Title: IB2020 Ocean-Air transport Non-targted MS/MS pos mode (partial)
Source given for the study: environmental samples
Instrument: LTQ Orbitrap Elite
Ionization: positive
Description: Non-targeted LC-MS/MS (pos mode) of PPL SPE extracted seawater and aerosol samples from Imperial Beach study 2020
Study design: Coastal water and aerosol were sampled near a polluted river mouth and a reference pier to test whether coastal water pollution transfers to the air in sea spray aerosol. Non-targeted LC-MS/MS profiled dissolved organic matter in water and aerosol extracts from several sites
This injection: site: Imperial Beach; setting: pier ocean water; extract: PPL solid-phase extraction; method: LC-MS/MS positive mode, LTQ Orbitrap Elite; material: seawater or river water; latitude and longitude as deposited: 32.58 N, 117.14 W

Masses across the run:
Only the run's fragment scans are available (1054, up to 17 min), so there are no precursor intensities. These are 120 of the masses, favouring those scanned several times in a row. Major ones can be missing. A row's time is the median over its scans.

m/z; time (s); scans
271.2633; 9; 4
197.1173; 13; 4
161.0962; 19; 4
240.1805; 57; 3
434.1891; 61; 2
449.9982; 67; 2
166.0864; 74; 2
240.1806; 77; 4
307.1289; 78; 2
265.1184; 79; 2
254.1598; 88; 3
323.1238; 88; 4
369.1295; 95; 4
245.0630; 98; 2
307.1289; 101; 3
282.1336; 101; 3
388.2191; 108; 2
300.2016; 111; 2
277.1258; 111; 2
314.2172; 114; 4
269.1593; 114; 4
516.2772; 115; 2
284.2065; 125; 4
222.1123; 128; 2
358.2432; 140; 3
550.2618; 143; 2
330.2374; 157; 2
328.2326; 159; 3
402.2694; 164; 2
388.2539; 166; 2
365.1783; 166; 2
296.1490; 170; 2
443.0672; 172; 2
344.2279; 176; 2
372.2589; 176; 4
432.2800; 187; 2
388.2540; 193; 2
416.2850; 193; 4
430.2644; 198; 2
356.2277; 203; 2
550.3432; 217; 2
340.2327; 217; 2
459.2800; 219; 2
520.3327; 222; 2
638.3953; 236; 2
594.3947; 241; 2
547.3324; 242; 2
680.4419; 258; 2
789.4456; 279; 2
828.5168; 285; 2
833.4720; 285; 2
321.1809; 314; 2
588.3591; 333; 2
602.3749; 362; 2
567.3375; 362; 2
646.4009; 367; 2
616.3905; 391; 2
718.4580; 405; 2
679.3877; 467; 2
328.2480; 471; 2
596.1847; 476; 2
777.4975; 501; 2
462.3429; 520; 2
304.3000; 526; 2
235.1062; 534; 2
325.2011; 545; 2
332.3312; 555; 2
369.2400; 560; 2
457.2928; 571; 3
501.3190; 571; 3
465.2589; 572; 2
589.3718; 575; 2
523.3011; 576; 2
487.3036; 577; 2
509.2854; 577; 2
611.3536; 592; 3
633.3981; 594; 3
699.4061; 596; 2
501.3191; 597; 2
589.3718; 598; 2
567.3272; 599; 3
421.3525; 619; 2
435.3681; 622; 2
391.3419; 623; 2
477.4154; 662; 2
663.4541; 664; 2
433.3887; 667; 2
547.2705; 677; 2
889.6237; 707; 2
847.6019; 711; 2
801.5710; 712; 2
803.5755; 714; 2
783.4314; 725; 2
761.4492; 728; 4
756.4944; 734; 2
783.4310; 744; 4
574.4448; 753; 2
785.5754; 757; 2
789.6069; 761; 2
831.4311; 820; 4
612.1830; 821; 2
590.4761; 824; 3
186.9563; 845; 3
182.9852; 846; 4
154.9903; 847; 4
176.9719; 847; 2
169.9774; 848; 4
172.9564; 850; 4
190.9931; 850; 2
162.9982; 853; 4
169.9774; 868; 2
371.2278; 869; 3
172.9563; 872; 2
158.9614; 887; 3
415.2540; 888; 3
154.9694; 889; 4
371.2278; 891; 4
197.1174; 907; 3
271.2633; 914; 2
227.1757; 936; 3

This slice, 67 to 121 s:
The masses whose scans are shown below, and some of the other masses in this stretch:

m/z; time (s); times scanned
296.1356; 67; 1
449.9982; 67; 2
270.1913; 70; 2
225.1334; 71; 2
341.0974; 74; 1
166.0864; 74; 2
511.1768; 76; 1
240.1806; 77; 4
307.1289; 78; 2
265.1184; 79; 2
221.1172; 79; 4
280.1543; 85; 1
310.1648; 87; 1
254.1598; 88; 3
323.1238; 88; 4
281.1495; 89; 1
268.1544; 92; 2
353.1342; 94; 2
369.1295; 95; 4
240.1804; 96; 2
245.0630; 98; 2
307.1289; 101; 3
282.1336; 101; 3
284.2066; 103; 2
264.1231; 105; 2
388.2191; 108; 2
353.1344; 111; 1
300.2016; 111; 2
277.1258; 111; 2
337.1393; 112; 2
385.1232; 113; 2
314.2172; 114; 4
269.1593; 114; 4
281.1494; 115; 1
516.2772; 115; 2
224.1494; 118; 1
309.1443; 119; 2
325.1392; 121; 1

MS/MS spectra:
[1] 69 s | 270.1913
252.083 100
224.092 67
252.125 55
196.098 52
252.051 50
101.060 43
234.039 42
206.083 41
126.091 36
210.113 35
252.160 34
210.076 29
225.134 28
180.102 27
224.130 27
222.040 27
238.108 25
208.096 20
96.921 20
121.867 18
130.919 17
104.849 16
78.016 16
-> No confident match or formula.

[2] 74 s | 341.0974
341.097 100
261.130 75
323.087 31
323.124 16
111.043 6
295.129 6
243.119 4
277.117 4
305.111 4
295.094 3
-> Likely formula C10H23O9P ([M+Na]+, ion C10H23NaO9P+). Another ion of the same compound would help confirm this.
Annotated peaks:
- m/z 111.043 C6H7O2+
- m/z 243.119 C10H20NaO5+
- m/z 261.130 C10H22NaO6+
- m/z 341.097 C10H23NaO9P+ precursor

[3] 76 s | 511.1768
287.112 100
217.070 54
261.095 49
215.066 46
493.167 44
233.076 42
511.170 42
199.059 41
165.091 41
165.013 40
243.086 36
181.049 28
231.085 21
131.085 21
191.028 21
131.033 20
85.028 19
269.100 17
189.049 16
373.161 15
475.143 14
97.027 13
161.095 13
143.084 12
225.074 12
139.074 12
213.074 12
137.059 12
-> Fragments with one fitting formula: 131.085 C10H11+, 85.028 C4H5O2+.

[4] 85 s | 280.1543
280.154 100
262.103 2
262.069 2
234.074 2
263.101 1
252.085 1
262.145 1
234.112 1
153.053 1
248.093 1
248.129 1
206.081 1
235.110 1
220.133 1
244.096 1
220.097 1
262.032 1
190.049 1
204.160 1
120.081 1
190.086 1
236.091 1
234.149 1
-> Ion formula probably C15H22NO4+. This scan alone may not settle the call.

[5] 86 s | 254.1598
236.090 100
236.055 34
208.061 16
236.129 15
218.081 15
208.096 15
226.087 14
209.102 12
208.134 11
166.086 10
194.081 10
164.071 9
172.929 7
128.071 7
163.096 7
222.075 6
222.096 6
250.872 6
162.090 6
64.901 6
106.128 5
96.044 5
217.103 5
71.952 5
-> The ion is C10H24NO6+. This scan alone may not settle the call.

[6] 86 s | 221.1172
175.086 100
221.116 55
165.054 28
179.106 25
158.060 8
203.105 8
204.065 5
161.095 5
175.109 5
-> Ion formula probably C13H17O3+.

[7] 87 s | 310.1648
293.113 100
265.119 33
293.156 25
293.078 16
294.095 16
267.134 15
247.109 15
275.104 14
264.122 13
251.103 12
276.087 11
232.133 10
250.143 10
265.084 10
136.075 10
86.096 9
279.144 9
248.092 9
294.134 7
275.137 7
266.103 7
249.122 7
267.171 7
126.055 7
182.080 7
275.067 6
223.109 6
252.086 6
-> Losses from the precursor: C2H6O to 264.122, C2H4O2 to 250.143. Fragments with one fitting formula: 136.075 C8H10NO+, 126.055 C6H8NO2+, 86.096 C5H12N+.

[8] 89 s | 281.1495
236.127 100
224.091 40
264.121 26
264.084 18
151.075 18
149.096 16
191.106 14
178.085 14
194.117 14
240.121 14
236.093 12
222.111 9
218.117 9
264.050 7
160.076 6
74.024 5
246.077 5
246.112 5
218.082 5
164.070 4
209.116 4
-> The ion is C14H21N2O4+. This scan alone may not settle the call.
Annotated peaks:
- m/z 74.024 C2H4NO2+
- m/z 149.096 C10H13O+
- m/z 151.075 C9H11O2+
- m/z 160.076 C10H10NO+
- m/z 164.070 C9H10NO2+
- m/z 178.085 C10H12NO2+
- m/z 191.106 C12H15O2+
- m/z 194.117 C11H16NO2+
- m/z 209.116 C12H17O3+
- m/z 218.117 C13H16NO2+
- m/z 222.111 C12H16NO3+
- m/z 224.091 C11H14NO4+
- m/z 236.127 C13H18NO3+
- m/z 240.121 C12H18NO4+
- m/z 246.112 C14H16NO3+
- m/z 264.121 C14H18NO4+

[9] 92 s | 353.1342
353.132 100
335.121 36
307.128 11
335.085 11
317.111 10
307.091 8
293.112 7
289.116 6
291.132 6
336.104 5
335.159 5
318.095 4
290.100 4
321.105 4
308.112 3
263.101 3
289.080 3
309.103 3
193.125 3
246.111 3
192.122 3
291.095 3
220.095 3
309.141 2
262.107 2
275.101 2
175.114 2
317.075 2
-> Ion formula probably C16H21N2O7+. This scan alone may not settle the call.
Annotated peaks:
- m/z 220.095 C12H14NO3+
- m/z 246.111 C14H16NO3+
- m/z 262.107 C14H16NO4+
- m/z 263.101 C13H15N2O4+
- m/z 275.101 C14H15N2O4+
- m/z 289.080 C14H13N2O5+
- m/z 289.116 C15H17N2O4+
- m/z 293.112 C14H17N2O5+
- m/z 307.091 C14H15N2O6+
- m/z 307.128 C15H19N2O5+
- m/z 308.112 C15H18NO6+
- m/z 317.111 C16H17N2O5+
- m/z 318.095 C16H16NO6+
- m/z 335.121 C16H19N2O6+
- m/z 353.132 C16H21N2O7+ precursor

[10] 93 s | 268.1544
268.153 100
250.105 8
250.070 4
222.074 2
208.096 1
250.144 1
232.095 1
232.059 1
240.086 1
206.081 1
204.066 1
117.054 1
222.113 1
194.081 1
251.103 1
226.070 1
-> The ion is C14H22NO4+. Another ion of the same compound would help confirm this.

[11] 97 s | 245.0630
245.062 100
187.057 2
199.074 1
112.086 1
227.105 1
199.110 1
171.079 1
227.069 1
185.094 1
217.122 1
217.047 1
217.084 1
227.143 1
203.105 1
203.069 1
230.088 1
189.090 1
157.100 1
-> Fragments with one fitting formula: 157.100 C12H13+.

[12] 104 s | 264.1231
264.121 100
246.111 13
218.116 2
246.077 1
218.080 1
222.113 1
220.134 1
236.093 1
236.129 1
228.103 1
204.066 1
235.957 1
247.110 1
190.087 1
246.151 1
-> Ion formula probably C14H18NO4+. The call may need more than this one scan.
Annotated peaks:
- m/z 218.080 C12H12NO3+
- m/z 218.116 C13H16NO2+
- m/z 246.111 C14H16NO3+
- m/z 264.121 C14H18NO4+ precursor

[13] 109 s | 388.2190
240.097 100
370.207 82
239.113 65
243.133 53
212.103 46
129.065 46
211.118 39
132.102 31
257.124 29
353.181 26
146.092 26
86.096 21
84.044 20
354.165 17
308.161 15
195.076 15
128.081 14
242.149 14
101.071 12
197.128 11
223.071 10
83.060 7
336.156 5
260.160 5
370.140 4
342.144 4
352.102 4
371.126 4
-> Likely formula C16H29N5O6 ([M+H]+, ion C16H30N5O6+).
Annotated peaks:
- m/z 83.060 C4H7N2+
- m/z 84.044 C4H6NO+
- m/z 86.096 C5H12N+
- m/z 101.071 C4H9N2O+
- m/z 128.081 C5H10N3O+
- m/z 129.065 C5H9N2O2+
- m/z 132.102 C6H14NO2+
- m/z 146.092 C5H12N3O2+
- m/z 195.076 C9H11N2O3+
- m/z 197.128 C10H17N2O2+
- m/z 211.118 C9H15N4O2+
- m/z 212.103 C9H14N3O3+
- m/z 239.113 C10H15N4O3+
- m/z 240.097 C10H14N3O4+
- m/z 242.149 C11H20N3O3+
- m/z 243.133 C11H19N2O4+
- m/z 257.124 C10H17N4O4+
- m/z 353.181 C16H25N4O5+
- m/z 370.207 C16H28N5O5+
Ranked candidates for C16H29N5O6 [M+H]+:
- Gln-Gln-Leu, CC(C)CC(NC(=O)C(CCC(N)=O)NC(=O)C(N)CCC(N)=O)C(=O)O (0.28)
- Gln-Gln-Ile, CCC(C)C(NC(=O)C(CCC(N)=O)NC(=O)C(N)CCC(N)=O)C(=O)O (0.15)
- not listed (0.57)

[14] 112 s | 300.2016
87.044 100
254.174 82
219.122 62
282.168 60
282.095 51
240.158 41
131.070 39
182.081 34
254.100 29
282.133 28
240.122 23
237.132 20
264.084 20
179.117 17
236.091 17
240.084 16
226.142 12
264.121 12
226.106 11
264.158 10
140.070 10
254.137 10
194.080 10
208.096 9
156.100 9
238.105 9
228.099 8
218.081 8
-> Ion formula probably C12H30NO7+. This scan alone may not settle the call.

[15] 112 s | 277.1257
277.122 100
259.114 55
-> Losses from the precursor: H2O to 259.114. Candidate ion formulas, none certain: C16H21O2S+, score 0.84. The first would be C16H20O2S as [M+H]+.

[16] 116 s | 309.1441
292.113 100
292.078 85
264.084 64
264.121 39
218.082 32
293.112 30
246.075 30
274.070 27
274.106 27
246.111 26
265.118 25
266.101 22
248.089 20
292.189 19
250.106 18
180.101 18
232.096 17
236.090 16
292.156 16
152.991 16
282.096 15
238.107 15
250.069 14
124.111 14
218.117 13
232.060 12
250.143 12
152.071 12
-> The ion is C15H21N2O5+. Another ion of the same compound would help confirm this.

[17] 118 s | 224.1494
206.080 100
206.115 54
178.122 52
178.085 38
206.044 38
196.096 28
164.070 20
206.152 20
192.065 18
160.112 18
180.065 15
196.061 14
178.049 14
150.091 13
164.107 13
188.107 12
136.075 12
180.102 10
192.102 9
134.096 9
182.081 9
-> Unassigned.

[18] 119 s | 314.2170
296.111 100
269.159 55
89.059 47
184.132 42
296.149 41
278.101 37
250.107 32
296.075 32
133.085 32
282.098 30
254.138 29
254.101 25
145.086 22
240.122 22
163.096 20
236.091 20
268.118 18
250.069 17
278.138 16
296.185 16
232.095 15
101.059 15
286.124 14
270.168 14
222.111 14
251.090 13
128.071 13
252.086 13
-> Ion formula probably C13H32NO7+. This scan alone may not settle the call.

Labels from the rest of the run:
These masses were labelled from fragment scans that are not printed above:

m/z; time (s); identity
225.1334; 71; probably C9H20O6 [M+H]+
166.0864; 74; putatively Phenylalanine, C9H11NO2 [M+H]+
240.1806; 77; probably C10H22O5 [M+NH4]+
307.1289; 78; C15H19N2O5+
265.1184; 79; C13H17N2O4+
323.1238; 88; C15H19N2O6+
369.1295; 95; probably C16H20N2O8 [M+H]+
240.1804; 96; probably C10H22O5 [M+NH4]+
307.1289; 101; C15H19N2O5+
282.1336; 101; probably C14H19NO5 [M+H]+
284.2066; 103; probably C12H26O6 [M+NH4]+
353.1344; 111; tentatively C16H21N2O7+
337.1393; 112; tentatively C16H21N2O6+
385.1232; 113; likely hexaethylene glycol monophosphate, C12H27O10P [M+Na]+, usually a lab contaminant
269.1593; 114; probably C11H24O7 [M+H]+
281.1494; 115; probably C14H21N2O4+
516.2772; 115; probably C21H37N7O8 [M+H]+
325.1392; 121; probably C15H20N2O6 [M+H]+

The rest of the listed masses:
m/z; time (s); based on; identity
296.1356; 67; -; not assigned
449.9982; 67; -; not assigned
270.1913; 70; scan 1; not assigned
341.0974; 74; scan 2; probably C10H23O9P [M+Na]+
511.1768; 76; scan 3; not assigned
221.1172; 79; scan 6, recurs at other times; tentatively C13H17O3+ (perhaps background, or a peak's tail)
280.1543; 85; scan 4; tentatively C15H22NO4+
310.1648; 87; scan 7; not assigned
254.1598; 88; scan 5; probably C10H24NO6+
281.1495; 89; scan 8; probably C14H21N2O4+
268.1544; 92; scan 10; probably C14H22NO4+
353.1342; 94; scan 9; tentatively C16H21N2O7+
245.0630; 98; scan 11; not assigned
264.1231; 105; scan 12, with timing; probably [M+H-H2O]+ of the molecule that gives 282.1336 (C14H19NO5)
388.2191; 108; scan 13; probably C16H29N5O6 [M+H]+
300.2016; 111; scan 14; tentatively C12H30NO7+, in a PEG-type series, so probably a contaminant
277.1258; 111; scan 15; not assigned
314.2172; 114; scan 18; tentatively C13H32NO7+
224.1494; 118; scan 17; not assigned
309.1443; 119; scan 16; probably C15H21N2O5+

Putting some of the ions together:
- At 101 s, 2 masses probably come from one molecule, C14H19NO5: 282.1336 [M+H]+ and 264.1231 [M+H-H2O]+.